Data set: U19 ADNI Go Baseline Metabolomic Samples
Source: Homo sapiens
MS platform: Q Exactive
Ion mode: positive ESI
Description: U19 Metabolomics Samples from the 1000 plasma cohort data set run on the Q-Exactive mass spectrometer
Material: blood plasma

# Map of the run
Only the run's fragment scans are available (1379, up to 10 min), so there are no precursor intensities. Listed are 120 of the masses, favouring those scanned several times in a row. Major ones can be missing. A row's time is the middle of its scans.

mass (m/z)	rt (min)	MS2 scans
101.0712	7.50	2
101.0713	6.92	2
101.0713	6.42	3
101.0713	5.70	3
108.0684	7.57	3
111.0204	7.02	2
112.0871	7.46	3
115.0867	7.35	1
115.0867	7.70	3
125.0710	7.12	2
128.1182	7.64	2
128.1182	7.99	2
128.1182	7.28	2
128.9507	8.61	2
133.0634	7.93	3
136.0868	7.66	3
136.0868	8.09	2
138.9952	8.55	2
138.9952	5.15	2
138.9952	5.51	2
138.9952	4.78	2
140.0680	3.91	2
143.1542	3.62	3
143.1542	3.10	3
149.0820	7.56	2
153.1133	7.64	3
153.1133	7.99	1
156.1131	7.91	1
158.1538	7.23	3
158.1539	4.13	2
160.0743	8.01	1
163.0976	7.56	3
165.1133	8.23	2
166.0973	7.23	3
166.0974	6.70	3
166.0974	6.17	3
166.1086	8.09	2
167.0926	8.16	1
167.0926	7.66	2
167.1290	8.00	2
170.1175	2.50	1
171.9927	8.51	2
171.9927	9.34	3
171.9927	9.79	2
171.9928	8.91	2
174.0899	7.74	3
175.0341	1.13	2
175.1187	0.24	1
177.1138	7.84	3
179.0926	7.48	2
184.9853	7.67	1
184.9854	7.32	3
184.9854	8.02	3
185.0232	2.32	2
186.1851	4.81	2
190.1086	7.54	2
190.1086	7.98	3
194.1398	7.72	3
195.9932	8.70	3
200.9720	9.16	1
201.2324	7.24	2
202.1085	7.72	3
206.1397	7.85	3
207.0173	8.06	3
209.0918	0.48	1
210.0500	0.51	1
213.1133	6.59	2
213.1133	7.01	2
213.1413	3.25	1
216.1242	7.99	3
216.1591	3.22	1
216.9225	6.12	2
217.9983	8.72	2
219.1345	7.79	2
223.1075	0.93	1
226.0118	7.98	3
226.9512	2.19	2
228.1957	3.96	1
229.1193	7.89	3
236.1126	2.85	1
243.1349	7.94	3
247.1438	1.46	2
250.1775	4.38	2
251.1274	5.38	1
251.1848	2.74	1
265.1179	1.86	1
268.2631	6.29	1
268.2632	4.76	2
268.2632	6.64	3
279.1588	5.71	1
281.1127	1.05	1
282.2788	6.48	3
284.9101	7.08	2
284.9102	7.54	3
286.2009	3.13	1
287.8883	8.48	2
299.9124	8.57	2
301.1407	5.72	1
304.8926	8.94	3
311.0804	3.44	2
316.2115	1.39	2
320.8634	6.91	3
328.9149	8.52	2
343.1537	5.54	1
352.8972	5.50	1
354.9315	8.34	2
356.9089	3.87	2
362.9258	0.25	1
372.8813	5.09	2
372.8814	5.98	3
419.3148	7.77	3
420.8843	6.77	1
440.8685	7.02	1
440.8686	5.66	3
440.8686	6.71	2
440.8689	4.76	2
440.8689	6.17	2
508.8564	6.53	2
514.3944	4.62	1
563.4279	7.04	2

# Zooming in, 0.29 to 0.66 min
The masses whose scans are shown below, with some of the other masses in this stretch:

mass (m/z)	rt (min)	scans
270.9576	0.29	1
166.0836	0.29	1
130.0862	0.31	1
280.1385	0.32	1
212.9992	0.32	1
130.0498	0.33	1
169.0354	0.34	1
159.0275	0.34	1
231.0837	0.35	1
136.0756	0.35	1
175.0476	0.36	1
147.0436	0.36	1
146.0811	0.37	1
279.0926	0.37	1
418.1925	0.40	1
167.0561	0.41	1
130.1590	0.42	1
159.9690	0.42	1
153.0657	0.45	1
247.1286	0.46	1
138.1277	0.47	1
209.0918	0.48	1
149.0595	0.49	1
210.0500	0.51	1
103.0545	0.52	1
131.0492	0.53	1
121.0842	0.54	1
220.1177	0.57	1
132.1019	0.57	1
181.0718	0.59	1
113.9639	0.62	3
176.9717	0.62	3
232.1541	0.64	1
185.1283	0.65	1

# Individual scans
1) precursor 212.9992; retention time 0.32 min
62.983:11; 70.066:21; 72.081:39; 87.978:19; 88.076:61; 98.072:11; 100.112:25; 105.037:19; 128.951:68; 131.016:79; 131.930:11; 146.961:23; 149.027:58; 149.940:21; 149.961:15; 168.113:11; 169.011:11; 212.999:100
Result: Likely iron adduct ion: FeC11H9O+.

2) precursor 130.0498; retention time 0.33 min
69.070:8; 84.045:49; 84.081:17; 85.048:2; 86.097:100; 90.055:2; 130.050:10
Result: Composition C5H8NO3+; not identified further. May be an in-source fragment. Some main peaks are unassigned, so the spectrum may be mixed.

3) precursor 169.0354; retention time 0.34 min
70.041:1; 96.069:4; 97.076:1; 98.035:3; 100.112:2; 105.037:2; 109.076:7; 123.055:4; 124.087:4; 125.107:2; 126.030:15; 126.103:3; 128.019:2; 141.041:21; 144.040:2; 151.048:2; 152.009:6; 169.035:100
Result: [M+H]+ of C5H4N4O3, probably Uric acid, O=c1[nH]c(=O)c2[nH]c(O)nc2[nH]1. Likely class: Imidazopyrimidines.
Peak assignments:
  98.035 C3H4N3O+ (loss of C2HNO2)
  126.030 C4H4N3O2+ (loss of HNCO)
  141.041 C4H5N4O2+ (loss of CO)
  169.035 C5H5N4O3+ (precursor)
Candidates for C5H4N4O3 [M+H]+, with the chance of each:
  Uric acid, O=c1[nH]c(=O)c2[nH]c(O)nc2[nH]1: 84%
  2,4-dihydro-1H-pyrazolo[4,3-d]pyrimidine-3,5,7-trione, O=c1[nH]c(=O)c2[nH][nH]c(=O)c2[nH]1: 4%
  something else: 12%

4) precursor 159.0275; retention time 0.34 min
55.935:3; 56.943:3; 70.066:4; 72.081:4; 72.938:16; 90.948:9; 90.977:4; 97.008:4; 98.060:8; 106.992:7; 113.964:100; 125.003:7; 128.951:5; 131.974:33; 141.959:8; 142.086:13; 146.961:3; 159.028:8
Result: Likely inorganic or metal-containing ion. A better scan would help confirm this.

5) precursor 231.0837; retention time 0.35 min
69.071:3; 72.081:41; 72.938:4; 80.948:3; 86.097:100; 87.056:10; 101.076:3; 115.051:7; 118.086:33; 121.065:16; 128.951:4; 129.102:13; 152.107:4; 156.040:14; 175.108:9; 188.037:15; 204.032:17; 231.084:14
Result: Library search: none. Formula: undetermined. By mass alone: 121.065 C8H9O+, 115.051 C4H7N2O2+.

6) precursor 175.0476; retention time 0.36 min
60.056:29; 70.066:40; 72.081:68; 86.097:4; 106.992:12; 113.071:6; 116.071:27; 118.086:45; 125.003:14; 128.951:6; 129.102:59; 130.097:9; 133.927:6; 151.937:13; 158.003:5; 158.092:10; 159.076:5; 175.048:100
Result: Composition C7H8N2NaO2+; not identified further. Another ion of the same compound would help confirm this. Some main peaks are unassigned, so the spectrum may be mixed.

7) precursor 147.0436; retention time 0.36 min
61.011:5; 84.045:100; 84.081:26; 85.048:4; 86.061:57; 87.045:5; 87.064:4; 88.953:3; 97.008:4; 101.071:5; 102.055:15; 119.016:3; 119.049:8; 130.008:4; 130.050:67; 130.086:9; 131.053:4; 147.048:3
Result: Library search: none. Formula: undetermined. By mass alone: 86.061 C4H8NO+, 84.081 C5H10N+, 84.045 C4H6NO+.

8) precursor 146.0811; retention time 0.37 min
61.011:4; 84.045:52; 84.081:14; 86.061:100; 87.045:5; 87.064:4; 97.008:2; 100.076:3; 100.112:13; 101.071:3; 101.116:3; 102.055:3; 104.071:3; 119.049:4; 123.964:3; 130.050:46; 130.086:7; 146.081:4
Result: [M+H]+ of C6H11NO3, probably 4-acetamidobutanoate, CC(=O)NCCCC(=O)O. Likely class: Carboxylic acids and derivatives.
Peak assignments:
  84.045 C4H6NO+ (loss of C2H6O2)
  84.081 C5H10N+ (loss of CH2O3)
  86.061 C4H8NO+ (loss of C2H4O2)
  87.045 C4H7O2+ (loss of C2H5NO)
  130.050 C5H8NO3+ (loss of CH4)
  146.081 C6H12NO3+ (precursor)
Candidates for C6H11NO3 [M+H]+, with the chance of each:
  4-acetamidobutanoate, CC(=O)NCCCC(=O)O: 83%
  something else: 17%

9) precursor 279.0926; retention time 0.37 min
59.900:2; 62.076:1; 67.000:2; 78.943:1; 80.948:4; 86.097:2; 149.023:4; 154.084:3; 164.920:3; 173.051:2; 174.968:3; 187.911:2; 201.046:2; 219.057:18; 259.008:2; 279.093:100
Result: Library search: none. Formula: undetermined. Losses from the precursor: C6H6 to 201.046. By mass alone: 86.097 C5H12N+.

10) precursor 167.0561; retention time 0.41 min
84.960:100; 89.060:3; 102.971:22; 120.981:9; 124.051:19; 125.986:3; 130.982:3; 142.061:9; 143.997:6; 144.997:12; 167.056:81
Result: Ion C6H7N4O2+, likely [M+H]+ of C6H6N4O2; structure open.

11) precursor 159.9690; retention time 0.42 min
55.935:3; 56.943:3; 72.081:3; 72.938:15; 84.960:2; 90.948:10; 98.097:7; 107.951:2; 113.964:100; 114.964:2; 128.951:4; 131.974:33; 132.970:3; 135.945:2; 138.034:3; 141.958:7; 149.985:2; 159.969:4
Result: Likely inorganic or metal-containing ion.

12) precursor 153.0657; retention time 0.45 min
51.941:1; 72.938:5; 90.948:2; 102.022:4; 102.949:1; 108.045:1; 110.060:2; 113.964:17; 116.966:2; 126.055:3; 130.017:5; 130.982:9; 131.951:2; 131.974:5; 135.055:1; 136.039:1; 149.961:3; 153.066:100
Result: Composition C7H9N2O2+; not identified further.

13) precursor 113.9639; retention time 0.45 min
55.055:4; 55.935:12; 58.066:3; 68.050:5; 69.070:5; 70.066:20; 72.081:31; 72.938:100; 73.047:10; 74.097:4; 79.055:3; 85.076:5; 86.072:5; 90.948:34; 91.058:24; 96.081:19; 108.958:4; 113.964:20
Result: Likely iron adduct ion: FeC2H4NO+.

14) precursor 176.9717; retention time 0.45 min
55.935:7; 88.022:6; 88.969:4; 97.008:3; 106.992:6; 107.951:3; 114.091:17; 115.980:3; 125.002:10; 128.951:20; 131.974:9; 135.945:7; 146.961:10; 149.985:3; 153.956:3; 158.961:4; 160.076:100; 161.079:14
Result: Likely iron adduct ion: FeC3H7NO4+.

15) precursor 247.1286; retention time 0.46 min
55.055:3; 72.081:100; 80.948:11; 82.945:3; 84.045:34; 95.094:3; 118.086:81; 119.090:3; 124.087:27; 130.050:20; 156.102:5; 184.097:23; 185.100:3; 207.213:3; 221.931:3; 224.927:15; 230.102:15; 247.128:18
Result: Tentatively gamma-glutamylvaline, CC(C)C(NC(=O)CCC(N)C(=O)O)C(=O)O (C10H18N2O5, [M+H]+).
Peak assignments:
  72.081 C4H10N+
  84.045 C4H6NO+
  118.086 C5H12NO2+
  130.050 C5H8NO3+
  156.102 C8H14NO2+ (loss of C2H5NO3)
  184.097 C9H14NO3+ (loss of CH5NO2)
  230.102 C10H16NO5+ (loss of NH3)
  247.128 C10H19N2O5+ (precursor)
Candidates for C10H18N2O5 [M+H]+, with the chance of each:
  gamma-glutamylvaline, CC(C)C(NC(=O)CCC(N)C(=O)O)C(=O)O: 69%
  2-amino-5-[[(1S)-1-carboxybutyl]amino]-5-oxopentanoic acid, CCCC(NC(=O)CCC(N)C(=O)O)C(=O)O: 4%
  something else: 27%

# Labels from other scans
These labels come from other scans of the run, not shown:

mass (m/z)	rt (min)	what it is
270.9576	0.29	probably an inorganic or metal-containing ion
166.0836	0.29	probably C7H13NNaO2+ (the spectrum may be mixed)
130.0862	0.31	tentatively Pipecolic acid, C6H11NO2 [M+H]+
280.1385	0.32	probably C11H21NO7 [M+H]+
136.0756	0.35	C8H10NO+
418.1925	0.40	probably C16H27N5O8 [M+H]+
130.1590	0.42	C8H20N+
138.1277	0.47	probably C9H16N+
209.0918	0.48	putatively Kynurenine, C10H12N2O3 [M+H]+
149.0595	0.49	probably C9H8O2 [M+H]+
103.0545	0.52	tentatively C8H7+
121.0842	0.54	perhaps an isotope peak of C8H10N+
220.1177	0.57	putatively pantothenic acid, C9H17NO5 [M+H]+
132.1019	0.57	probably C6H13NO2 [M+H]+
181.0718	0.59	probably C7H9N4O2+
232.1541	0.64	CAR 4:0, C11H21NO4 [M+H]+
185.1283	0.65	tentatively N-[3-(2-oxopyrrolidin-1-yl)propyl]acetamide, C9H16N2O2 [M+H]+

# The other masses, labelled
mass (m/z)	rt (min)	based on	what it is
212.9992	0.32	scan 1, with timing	probably [M+2Na-H]+ of the molecule that gives 169.0354 (likely Uric acid)
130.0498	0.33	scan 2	probably C5H8NO3+ (the spectrum may be mixed)
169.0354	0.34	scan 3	likely Uric acid, C5H4N4O3 [M+H]+
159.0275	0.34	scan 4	probably an inorganic or metal-containing ion
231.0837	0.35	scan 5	no label
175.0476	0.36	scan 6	probably C7H8N2NaO2+ (the spectrum may be mixed)
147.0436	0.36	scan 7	no label
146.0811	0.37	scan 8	likely 4-acetamidobutanoate, C6H11NO3 [M+H]+
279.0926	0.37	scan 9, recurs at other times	no label (perhaps background, or a peak's tail)
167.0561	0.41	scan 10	probably C6H6N4O2 [M+H]+
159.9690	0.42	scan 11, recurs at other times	probably an inorganic or metal-containing ion (perhaps background, or a peak's tail)
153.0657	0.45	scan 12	probably C7H9N2O2+
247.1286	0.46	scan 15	tentatively gamma-glutamylvaline, C10H18N2O5 [M+H]+
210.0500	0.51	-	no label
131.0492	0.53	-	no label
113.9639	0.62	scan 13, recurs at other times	probably an iron adduct ion (perhaps background, or a peak's tail)
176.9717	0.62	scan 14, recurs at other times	probably an iron adduct ion (perhaps background, or a peak's tail)

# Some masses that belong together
- At 0.34 min, 2 masses probably come from one molecule, likely Uric acid (C5H4N4O3): 169.0354 [M+H]+ and 212.9992 [M+2Na-H]+.